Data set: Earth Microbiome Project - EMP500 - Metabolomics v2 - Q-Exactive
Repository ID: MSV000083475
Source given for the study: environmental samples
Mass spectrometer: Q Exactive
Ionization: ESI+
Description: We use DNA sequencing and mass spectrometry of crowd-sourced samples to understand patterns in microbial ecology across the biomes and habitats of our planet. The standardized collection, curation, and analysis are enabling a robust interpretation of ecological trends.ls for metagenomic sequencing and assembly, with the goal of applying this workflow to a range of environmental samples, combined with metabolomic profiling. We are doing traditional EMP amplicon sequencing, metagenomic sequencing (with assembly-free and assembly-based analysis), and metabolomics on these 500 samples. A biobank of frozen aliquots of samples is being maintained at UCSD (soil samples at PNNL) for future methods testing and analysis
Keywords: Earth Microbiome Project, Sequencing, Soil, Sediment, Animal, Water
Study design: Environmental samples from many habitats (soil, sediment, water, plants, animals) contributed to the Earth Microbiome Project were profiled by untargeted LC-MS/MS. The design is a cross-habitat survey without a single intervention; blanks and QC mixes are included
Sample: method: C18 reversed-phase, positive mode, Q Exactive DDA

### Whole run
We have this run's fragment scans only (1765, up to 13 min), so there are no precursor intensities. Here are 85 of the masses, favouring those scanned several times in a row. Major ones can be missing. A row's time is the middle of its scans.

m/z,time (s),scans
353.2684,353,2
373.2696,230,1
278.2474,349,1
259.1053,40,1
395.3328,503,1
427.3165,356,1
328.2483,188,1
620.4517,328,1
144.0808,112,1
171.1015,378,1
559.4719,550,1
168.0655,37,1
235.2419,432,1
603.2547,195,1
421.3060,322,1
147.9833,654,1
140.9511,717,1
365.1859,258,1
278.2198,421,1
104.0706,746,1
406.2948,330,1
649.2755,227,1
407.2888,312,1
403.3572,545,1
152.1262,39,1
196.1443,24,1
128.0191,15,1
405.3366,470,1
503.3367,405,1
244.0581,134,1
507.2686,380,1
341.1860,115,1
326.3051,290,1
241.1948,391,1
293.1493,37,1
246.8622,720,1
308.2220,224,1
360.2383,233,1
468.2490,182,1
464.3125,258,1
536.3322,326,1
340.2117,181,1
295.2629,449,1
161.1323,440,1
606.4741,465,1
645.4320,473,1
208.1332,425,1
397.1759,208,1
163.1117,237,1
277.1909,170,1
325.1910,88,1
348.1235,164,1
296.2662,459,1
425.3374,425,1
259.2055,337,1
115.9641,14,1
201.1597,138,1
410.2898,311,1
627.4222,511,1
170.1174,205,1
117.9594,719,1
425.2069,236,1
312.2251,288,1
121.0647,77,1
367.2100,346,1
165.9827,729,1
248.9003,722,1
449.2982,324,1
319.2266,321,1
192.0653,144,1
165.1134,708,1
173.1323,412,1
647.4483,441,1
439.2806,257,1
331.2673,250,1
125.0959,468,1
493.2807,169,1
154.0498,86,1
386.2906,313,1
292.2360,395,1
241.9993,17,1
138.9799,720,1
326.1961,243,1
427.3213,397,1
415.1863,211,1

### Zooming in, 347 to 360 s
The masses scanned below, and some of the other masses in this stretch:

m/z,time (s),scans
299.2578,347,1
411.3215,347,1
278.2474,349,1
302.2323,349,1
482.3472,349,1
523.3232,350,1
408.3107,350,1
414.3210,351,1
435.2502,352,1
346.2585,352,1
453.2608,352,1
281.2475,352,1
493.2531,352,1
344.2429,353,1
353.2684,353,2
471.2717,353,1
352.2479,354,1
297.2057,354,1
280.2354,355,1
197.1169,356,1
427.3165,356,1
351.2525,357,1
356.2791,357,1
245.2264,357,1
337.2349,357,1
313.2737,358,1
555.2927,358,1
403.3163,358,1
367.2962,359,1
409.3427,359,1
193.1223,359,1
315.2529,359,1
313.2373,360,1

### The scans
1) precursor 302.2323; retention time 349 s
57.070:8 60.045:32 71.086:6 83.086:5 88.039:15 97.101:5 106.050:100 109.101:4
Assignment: [M+H]+, C16H31NO4, CCCCCCCCCCCCC(=O)NC(CO)C(=O)O, Ser-C13:0 [level 2] Branching and double-bond position are not determined by this spectrum.
Fragment ions: m/z 57.070 C4H9+; m/z 60.045 C2H6NO+; m/z 71.086 C5H11+; m/z 83.086 C6H11+; m/z 88.039 C3H6NO2+; m/z 97.101 C7H13+; m/z 106.050 C3H8NO3+ (C13H24O lost); m/z 109.101 C8H13+ (C8H19NO4 lost)

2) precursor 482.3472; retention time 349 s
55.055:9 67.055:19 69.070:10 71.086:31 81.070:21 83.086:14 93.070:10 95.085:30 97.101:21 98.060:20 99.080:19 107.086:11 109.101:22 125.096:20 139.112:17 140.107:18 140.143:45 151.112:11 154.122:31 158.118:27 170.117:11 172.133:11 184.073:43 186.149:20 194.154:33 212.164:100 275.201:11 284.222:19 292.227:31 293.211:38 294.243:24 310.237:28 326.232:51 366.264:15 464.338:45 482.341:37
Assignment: Ion C27H48NO6+; neutral C27H47NO6, RDBE 5; structure open.
Fragment ions: m/z 55.055 C4H7+; m/z 67.055 C5H7+; m/z 69.070 C5H9+; m/z 71.086 C5H11+; m/z 81.070 C6H9+; m/z 83.086 C6H11+; m/z 93.070 C7H9+; m/z 95.085 C7H11+; m/z 97.101 C7H13+; m/z 98.060 C5H8NO+; m/z 99.080 C6H11O+; m/z 107.086 C8H11+; m/z 109.101 C8H13+; m/z 125.096 C8H13O+; m/z 139.112 C9H15O+; m/z 140.107 C8H14NO+; m/z 140.143 C9H18N+; m/z 151.112 C10H15O+; m/z 154.122 C9H16NO+; m/z 158.118 C8H16NO2+; m/z 170.117 C9H16NO2+; m/z 172.133 C9H18NO2+; m/z 186.149 C10H20NO2+; m/z 194.154 C12H20NO+; m/z 212.164 C12H22NO2+; m/z 275.201 C18H27O2+; m/z 284.222 C16H30NO3+ (C11H18O3 lost); m/z 292.227 C18H30NO2+ (C9H18O4 lost); m/z 293.211 C18H29O3+ (C9H19NO3 lost); m/z 294.243 C18H32NO2+ (C9H16O4 lost); m/z 310.237 C18H32NO3+ (C9H16O3 lost); m/z 326.232 C18H32NO4+ (C9H16O2 lost); m/z 366.264 C21H36NO4+ (C6H12O2 lost); m/z 464.338 C27H46NO5+ (H2O lost)

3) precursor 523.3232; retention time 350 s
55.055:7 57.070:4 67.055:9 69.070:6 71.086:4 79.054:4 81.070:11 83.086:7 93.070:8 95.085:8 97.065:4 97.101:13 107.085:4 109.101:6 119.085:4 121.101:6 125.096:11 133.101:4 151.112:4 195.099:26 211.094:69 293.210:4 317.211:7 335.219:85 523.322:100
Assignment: Ion C27H48NaO8+, likely [M+Na]+ of C27H48O8; structure open. (p = 0.76).
Fragment ions: m/z 55.055 C4H7+; m/z 57.070 C4H9+; m/z 67.055 C5H7+; m/z 69.070 C5H9+; m/z 71.086 C5H11+; m/z 79.054 C6H7+; m/z 81.070 C6H9+; m/z 83.086 C6H11+; m/z 93.070 C7H9+; m/z 95.085 C7H11+; m/z 97.065 C6H9O+; m/z 97.101 C7H13+; m/z 107.085 C8H11+; m/z 109.101 C8H13+; m/z 119.085 C9H11+; m/z 125.096 C8H13O+; m/z 151.112 C10H15O+; m/z 195.099 C9H16NaO3+; m/z 211.094 C9H16NaO4+; m/z 293.210 C18H29O3+; m/z 335.219 C18H32NaO4+ (C9H16O4 lost); m/z 523.322 C27H48NaO8+ precursor

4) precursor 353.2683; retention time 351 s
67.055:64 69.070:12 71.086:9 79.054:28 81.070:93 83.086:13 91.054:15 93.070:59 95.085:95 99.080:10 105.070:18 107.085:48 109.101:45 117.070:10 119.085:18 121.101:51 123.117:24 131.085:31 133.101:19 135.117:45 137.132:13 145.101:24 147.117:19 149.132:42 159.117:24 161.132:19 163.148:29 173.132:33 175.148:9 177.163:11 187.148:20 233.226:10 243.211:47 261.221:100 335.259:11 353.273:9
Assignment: A weak lead: MG 18:3, C21H36O4, [M+H]+. (p = 0.57).
Fragment ions: m/z 67.055 C5H7+; m/z 69.070 C5H9+; m/z 71.086 C5H11+; m/z 79.054 C6H7+; m/z 81.070 C6H9+; m/z 83.086 C6H11+; m/z 91.054 C7H7+; m/z 93.070 C7H9+; m/z 95.085 C7H11+; m/z 99.080 C6H11O+; m/z 105.070 C8H9+; m/z 107.085 C8H11+; m/z 109.101 C8H13+; m/z 117.070 C9H9+; m/z 119.085 C9H11+; m/z 123.117 C9H15+; m/z 131.085 C10H11+; m/z 137.132 C10H17+; m/z 145.101 C11H13+; m/z 147.117 C11H15+; m/z 149.132 C11H17+; m/z 159.117 C12H15+; m/z 161.132 C12H17+ (C9H20O4 lost); m/z 163.148 C12H19+ (C9H18O4 lost); m/z 173.132 C13H17+; m/z 175.148 C13H19+ (C8H18O4 lost); m/z 177.163 C13H21+ (C8H16O4 lost); m/z 187.148 C14H19+; m/z 233.226 C17H29+ (C4H8O4 lost); m/z 243.211 C18H27+; m/z 261.221 C18H29O+ (C3H8O3 lost); m/z 353.273 C21H37O4+ precursor

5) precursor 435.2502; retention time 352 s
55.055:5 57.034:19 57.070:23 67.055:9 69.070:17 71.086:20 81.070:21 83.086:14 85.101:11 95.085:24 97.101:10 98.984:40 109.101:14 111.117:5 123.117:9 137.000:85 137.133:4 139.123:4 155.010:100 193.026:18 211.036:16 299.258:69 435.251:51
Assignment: Composition C23H40KO5+; not identified further. This ion alone may not settle the call. (p = 0.92).
Fragment ions: m/z 55.055 C4H7+; m/z 57.034 C3H5O+; m/z 57.070 C4H9+; m/z 67.055 C5H7+; m/z 69.070 C5H9+; m/z 71.086 C5H11+; m/z 81.070 C6H9+; m/z 83.086 C6H11+; m/z 85.101 C6H13+; m/z 95.085 C7H11+; m/z 97.101 C7H13+; m/z 98.984 C2H4KO2+; m/z 109.101 C8H13+; m/z 111.117 C8H15+; m/z 123.117 C9H15+; m/z 137.000 C5H6KO2+; m/z 137.133 C10H17+; m/z 155.010 C5H8KO3+; m/z 193.026 C8H10KO3+; m/z 211.036 C8H12KO4+; m/z 299.258 C18H35O3+ (C5H5KO2 lost); m/z 435.251 C23H40KO5+ precursor

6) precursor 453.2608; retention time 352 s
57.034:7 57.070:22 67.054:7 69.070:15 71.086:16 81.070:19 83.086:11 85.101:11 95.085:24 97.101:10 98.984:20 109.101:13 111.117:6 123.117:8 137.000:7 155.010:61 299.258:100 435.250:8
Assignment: Ion formula probably C21H42O8P+. (p = 0.70). Class: Glycerophospholipids.
Fragment ions: m/z 57.034 C3H5O+; m/z 57.070 C4H9+; m/z 67.054 C5H7+; m/z 69.070 C5H9+; m/z 71.086 C5H11+; m/z 81.070 C6H9+; m/z 83.086 C6H11+; m/z 85.101 C6H13+; m/z 95.085 C7H11+; m/z 97.101 C7H13+; m/z 98.984 H4O4P+; m/z 109.101 C8H13+; m/z 111.117 C8H15+; m/z 123.117 C9H15+; m/z 137.000 C3H6O4P+; m/z 155.010 C3H8O5P+; m/z 299.258 C18H35O3+ (C3H7O5P lost); m/z 435.250 C21H40O7P+ (H2O lost)

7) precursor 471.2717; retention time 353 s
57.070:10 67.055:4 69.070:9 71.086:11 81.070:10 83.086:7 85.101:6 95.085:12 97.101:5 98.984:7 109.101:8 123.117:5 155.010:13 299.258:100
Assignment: [M+H]+ of LPG 15:0, C21H43O9P. (p = 0.92).
Fragment ions: m/z 57.070 C4H9+; m/z 67.055 C5H7+; m/z 69.070 C5H9+; m/z 71.086 C5H11+; m/z 81.070 C6H9+; m/z 83.086 C6H11+; m/z 85.101 C6H13+; m/z 95.085 C7H11+; m/z 97.101 C7H13+; m/z 98.984 H4O4P+; m/z 109.101 C8H13+; m/z 123.117 C9H15+; m/z 155.010 C3H8O5P+; m/z 299.258 C18H35O3+ (C3H9O6P lost)

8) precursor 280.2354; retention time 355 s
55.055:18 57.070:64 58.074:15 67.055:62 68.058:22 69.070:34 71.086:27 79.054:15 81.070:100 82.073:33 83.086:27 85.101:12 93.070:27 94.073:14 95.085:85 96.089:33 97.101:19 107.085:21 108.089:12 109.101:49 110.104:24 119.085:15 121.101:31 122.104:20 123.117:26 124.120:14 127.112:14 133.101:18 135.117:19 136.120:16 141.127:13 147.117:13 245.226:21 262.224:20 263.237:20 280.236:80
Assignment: Composition C18H31O2+; not identified further. (p = 0.98) Class: Fatty Acyls. The selected precursor is its M+1 isotope peak.

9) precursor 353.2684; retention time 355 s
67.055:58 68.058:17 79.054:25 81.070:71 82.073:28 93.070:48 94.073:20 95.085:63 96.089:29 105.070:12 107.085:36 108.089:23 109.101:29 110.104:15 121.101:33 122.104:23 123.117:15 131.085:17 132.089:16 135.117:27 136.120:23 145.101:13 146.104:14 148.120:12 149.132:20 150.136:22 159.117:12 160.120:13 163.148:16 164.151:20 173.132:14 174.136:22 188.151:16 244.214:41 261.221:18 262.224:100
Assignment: Composition C21H37O4+; not identified further. (p = 1.00).
Fragment ions: m/z 67.055 C5H7+; m/z 79.054 C6H7+; m/z 81.070 C6H9+; m/z 93.070 C7H9+; m/z 95.085 C7H11+; m/z 105.070 C8H9+; m/z 107.085 C8H11+; m/z 109.101 C8H13+; m/z 123.117 C9H15+; m/z 131.085 C10H11+; m/z 145.101 C11H13+; m/z 149.132 C11H17+; m/z 159.117 C12H15+; m/z 163.148 C12H19+ (C9H18O4 lost); m/z 173.132 C13H17+; m/z 261.221 C18H29O+ (C3H8O3 lost)

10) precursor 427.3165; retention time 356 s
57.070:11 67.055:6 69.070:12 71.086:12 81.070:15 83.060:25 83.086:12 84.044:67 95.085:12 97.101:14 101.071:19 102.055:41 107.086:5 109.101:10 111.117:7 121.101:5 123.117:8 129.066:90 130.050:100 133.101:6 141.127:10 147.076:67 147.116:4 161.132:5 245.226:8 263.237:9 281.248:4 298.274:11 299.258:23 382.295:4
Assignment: Ion C23H43N2O5+, likely [M+H]+ of C23H42N2O5; structure open. (p = 0.93). Class: Carboxylic acids and derivatives.
Fragment ions: m/z 57.070 C4H9+; m/z 67.055 C5H7+; m/z 69.070 C5H9+; m/z 71.086 C5H11+; m/z 81.070 C6H9+; m/z 83.060 C4H7N2+; m/z 83.086 C6H11+; m/z 84.044 C4H6NO+; m/z 95.085 C7H11+; m/z 97.101 C7H13+; m/z 101.071 C4H9N2O+; m/z 102.055 C4H8NO2+; m/z 107.086 C8H11+; m/z 109.101 C8H13+; m/z 111.117 C8H15+; m/z 123.117 C9H15+; m/z 129.066 C5H9N2O2+; m/z 130.050 C5H8NO3+; m/z 141.127 C9H17O+; m/z 147.076 C5H11N2O3+; m/z 147.116 C11H15+; m/z 161.132 C12H17+; m/z 245.226 C18H29+ (C5H14N2O5 lost); m/z 263.237 C18H31O+ (C5H12N2O4 lost); m/z 281.248 C18H33O2+ (C5H10N2O3 lost); m/z 298.274 C18H36NO2+ (C5H7NO3 lost); m/z 299.258 C18H35O3+ (C5H8N2O2 lost); m/z 382.295 C22H40NO4+ (CH3NO lost)

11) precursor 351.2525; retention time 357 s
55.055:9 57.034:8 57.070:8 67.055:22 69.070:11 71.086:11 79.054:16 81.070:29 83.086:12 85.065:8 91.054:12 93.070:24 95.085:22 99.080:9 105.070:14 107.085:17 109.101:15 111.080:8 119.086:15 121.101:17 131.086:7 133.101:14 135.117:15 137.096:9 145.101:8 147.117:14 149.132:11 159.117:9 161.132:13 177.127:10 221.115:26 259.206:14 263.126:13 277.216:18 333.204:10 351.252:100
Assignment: Ion C21H35O4+, likely [M+H]+ of C21H34O4; structure open. (p = 0.89).
Fragment ions: m/z 55.055 C4H7+; m/z 57.034 C3H5O+; m/z 57.070 C4H9+; m/z 67.055 C5H7+; m/z 69.070 C5H9+; m/z 71.086 C5H11+; m/z 79.054 C6H7+; m/z 81.070 C6H9+; m/z 83.086 C6H11+; m/z 85.065 C5H9O+; m/z 91.054 C7H7+; m/z 93.070 C7H9+; m/z 95.085 C7H11+; m/z 99.080 C6H11O+; m/z 105.070 C8H9+; m/z 107.085 C8H11+; m/z 109.101 C8H13+; m/z 111.080 C7H11O+; m/z 119.086 C9H11+; m/z 131.086 C10H11+; m/z 137.096 C9H13O+; m/z 145.101 C11H13+; m/z 147.117 C11H15+; m/z 149.132 C11H17+; m/z 159.117 C12H15+ (C9H20O4 lost); m/z 161.132 C12H17+ (C9H18O4 lost); m/z 177.127 C12H17O+ (C9H18O3 lost); m/z 259.206 C18H27O+ (C3H8O3 lost); m/z 277.216 C18H29O2+ (C3H6O2 lost); m/z 351.252 C21H35O4+ precursor

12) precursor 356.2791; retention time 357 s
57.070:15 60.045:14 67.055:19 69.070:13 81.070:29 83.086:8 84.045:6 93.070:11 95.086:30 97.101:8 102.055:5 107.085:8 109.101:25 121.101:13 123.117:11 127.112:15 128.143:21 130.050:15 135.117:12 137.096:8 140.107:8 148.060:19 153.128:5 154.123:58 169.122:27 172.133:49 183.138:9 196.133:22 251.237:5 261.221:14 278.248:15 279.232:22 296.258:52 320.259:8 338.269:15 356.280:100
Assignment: Composition C20H38NO4+; not identified further. (p = 0.99).
Fragment ions: m/z 57.070 C4H9+; m/z 60.045 C2H6NO+; m/z 67.055 C5H7+; m/z 69.070 C5H9+; m/z 81.070 C6H9+; m/z 83.086 C6H11+; m/z 84.045 C4H6NO+; m/z 93.070 C7H9+; m/z 95.086 C7H11+; m/z 97.101 C7H13+; m/z 102.055 C4H8NO2+; m/z 107.085 C8H11+; m/z 109.101 C8H13+; m/z 123.117 C9H15+; m/z 127.112 C8H15O+; m/z 128.143 C8H18N+; m/z 130.050 C5H8NO3+; m/z 137.096 C9H13O+; m/z 140.107 C8H14NO+; m/z 148.060 C5H10NO4+; m/z 153.128 C10H17O+; m/z 154.123 C9H16NO+; m/z 169.122 C10H17O2+ (C10H21NO2 lost); m/z 172.133 C9H18NO2+ (C11H20O2 lost); m/z 183.138 C11H19O2+ (C9H19NO2 lost); m/z 196.133 C11H18NO2+ (C9H20O2 lost); m/z 251.237 C17H31O+ (C3H7NO3 lost); m/z 261.221 C18H29O+; m/z 278.248 C18H32NO+ (C2H6O3 lost); m/z 279.232 C18H31O2+ (C2H7NO2 lost); m/z 296.258 C18H34NO2+ (C2H4O2 lost); m/z 320.259 C20H34NO2+ (2 H2O lost); m/z 338.269 C20H36NO3+ (H2O lost); m/z 356.280 C20H38NO4+ precursor

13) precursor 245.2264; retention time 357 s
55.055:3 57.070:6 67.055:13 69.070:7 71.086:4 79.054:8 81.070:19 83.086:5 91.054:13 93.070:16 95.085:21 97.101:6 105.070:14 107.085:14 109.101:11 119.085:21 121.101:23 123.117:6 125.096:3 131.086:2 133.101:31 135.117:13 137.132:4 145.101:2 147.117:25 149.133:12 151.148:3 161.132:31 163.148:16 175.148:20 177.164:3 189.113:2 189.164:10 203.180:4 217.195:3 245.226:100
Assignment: Composition C18H29+; not identified further. (p = 1.00).
Fragment ions: m/z 55.055 C4H7+ (C14H22 lost); m/z 57.070 C4H9+ (C14H20 lost); m/z 67.055 C5H7+ (C13H22 lost); m/z 69.070 C5H9+ (C13H20 lost); m/z 71.086 C5H11+ (C13H18 lost); m/z 79.054 C6H7+ (C12H22 lost); m/z 81.070 C6H9+ (C12H20 lost); m/z 83.086 C6H11+ (C12H18 lost); m/z 91.054 C7H7+ (C11H22 lost); m/z 93.070 C7H9+ (C11H20 lost); m/z 95.085 C7H11+ (C11H18 lost); m/z 97.101 C7H13+ (C11H16 lost); m/z 105.070 C8H9+ (C10H20 lost); m/z 107.085 C8H11+ (C10H18 lost); m/z 109.101 C8H13+ (C10H16 lost); m/z 119.085 C9H11+ (C9H18 lost); m/z 123.117 C9H15+ (C9H14 lost); m/z 131.086 C10H11+ (C8H18 lost); m/z 137.132 C10H17+ (C8H12 lost); m/z 145.101 C11H13+ (C7H16 lost); m/z 147.117 C11H15+ (C7H14 lost); m/z 149.133 C11H17+ (C7H12 lost); m/z 151.148 C11H19+ (C7H10 lost); m/z 161.132 C12H17+ (C6H12 lost); m/z 163.148 C12H19+ (C6H10 lost); m/z 175.148 C13H19+ (C5H10 lost); m/z 177.164 C13H21+ (C5H8 lost); m/z 189.164 C14H21+ (C4H8 lost); m/z 203.180 C15H23+ (C3H6 lost); m/z 217.195 C16H25+ (C2H4 lost); m/z 245.226 C18H29+ precursor

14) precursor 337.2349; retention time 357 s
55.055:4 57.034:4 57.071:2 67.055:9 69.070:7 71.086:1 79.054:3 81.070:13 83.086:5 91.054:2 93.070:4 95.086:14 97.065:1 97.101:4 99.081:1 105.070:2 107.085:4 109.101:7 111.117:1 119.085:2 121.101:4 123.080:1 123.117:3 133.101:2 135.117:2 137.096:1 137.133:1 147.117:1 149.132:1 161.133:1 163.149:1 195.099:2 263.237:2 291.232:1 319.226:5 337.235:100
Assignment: Ion formula probably C18H34NaO4+. (p = 0.53).
Fragment ions: m/z 55.055 C4H7+; m/z 57.034 C3H5O+; m/z 57.071 C4H9+; m/z 67.055 C5H7+; m/z 69.070 C5H9+; m/z 71.086 C5H11+; m/z 79.054 C6H7+; m/z 81.070 C6H9+; m/z 83.086 C6H11+; m/z 91.054 C7H7+; m/z 93.070 C7H9+; m/z 95.086 C7H11+; m/z 97.065 C6H9O+; m/z 97.101 C7H13+; m/z 99.081 C6H11O+; m/z 105.070 C8H9+; m/z 107.085 C8H11+; m/z 109.101 C8H13+; m/z 111.117 C8H15+; m/z 119.085 C9H11+; m/z 123.080 C8H11O+; m/z 123.117 C9H15+; m/z 137.096 C9H13O+; m/z 137.133 C10H17+; m/z 147.117 C11H15+; m/z 149.132 C11H17+; m/z 161.133 C12H17+; m/z 163.149 C12H19+; m/z 195.099 C9H16NaO3+ (C9H18O lost); m/z 263.237 C18H31O+; m/z 337.235 C18H34NaO4+ precursor

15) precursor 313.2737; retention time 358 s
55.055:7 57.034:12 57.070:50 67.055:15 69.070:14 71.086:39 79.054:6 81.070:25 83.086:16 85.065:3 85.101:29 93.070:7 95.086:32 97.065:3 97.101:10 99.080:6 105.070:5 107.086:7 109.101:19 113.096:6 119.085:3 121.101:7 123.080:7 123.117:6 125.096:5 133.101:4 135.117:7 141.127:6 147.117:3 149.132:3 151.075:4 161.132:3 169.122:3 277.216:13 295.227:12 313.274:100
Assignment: Composition C19H37O3+; not identified further. (p = 1.00). Class: Glycerolipids.
Fragment ions: m/z 55.055 C4H7+; m/z 57.034 C3H5O+; m/z 57.070 C4H9+; m/z 67.055 C5H7+; m/z 69.070 C5H9+; m/z 71.086 C5H11+; m/z 79.054 C6H7+; m/z 81.070 C6H9+; m/z 83.086 C6H11+; m/z 85.065 C5H9O+; m/z 85.101 C6H13+; m/z 93.070 C7H9+; m/z 95.086 C7H11+; m/z 97.065 C6H9O+; m/z 97.101 C7H13+; m/z 99.080 C6H11O+; m/z 105.070 C8H9+; m/z 107.086 C8H11+; m/z 109.101 C8H13+; m/z 113.096 C7H13O+; m/z 119.085 C9H11+; m/z 123.080 C8H11O+; m/z 123.117 C9H15+ (C10H22O3 lost); m/z 125.096 C8H13O+ (C11H24O2 lost); m/z 141.127 C9H17O+ (C10H20O2 lost); m/z 147.117 C11H15+; m/z 149.132 C11H17+; m/z 161.132 C12H17+; m/z 169.122 C10H17O2+ (C9H20O lost); m/z 313.274 C19H37O3+ precursor

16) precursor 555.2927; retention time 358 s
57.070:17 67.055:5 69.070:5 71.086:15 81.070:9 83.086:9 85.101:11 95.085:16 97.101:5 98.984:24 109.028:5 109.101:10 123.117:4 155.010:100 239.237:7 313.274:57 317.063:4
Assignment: Probably LPI 16:0, C25H49O12P, as [M+H-H2O]+. (p = 0.83).
Fragment ions: m/z 57.070 C4H9+; m/z 67.055 C5H7+; m/z 69.070 C5H9+; m/z 71.086 C5H11+; m/z 81.070 C6H9+; m/z 83.086 C6H11+; m/z 85.101 C6H13+; m/z 95.085 C7H11+; m/z 97.101 C7H13+; m/z 98.984 H4O4P+; m/z 109.028 C6H5O2+; m/z 109.101 C8H13+; m/z 123.117 C9H15+; m/z 155.010 C3H8O5P+; m/z 239.237 C16H31O+; m/z 313.274 C19H37O3+; m/z 317.063 C9H18O10P+

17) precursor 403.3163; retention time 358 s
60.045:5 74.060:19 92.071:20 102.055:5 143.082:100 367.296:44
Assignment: Neutral losses: 2 H2O to 367.296. Ranked ion formulas (unconfirmed): C21H43N2O5+ 0.84. If right, neutral C21H42N2O5, [M+H]+. Assuming C21H43N2O5+: fragments: 367.296 C21H39N2O3+, 143.082 C6H11N2O2+, 102.055 C4H8NO2+, 92.071 C3H10NO2+, 74.060 C3H8NO+, 60.045 C2H6NO+.

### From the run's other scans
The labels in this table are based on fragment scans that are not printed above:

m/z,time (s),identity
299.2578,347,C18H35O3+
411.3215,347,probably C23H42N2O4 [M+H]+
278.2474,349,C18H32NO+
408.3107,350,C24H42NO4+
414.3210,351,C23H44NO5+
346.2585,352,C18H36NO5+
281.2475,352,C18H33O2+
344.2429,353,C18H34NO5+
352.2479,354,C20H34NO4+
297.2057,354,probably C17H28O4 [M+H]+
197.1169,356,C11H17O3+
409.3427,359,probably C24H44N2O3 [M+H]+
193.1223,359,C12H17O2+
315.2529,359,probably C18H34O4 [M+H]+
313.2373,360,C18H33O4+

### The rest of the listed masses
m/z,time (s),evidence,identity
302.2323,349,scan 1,"putatively Ser-C13:0 or an isomer, C16H31NO4 [M+H]+"
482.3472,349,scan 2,C27H48NO6+
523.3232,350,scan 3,probably C27H48O8 [M+Na]+
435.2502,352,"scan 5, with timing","probably C23H40KO5+, though it may just be [M+H-2H2O]+ of the molecule that gives 471.2717 (LPG 15:0)"
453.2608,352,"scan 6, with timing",probably [M+H-H2O]+ of the molecule that gives 471.2717 (LPG 15:0)
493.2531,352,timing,probably [M+Na]+ of the molecule that gives 471.2717 (LPG 15:0)
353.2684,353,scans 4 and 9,"tentatively MG 18:3, C21H36O4 [M+H]+"
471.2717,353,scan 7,"LPG 15:0, C21H43O9P [M+H]+"
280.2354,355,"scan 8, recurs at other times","perhaps an isotope peak of C18H31O2+ (perhaps background, or a peak's tail)"
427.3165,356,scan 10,probably C23H42N2O5 [M+H]+
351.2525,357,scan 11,probably C21H34O4 [M+H]+
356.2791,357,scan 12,C20H38NO4+
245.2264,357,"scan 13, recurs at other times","C18H29+ (perhaps background, or a peak's tail)"
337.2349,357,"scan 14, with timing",probably [M+Na]+ of the molecule that gives 315.2529 (C18H34O4)
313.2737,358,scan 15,C19H37O3+
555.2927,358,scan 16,"likely LPI 16:0, C25H49O12P [M+H-H2O]+"
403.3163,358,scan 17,unknown
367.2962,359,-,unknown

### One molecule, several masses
- At 353 s, 3 masses probably come from one molecule, LPG 15:0 (C21H43O9P): 471.2717 [M+H]+, 493.2531 [M+Na]+ and 453.2608 [M+H-H2O]+.
- At 359 s, 2 masses probably come from one molecule, C18H34O4: 315.2529 [M+H]+ and 337.2349 [M+Na]+.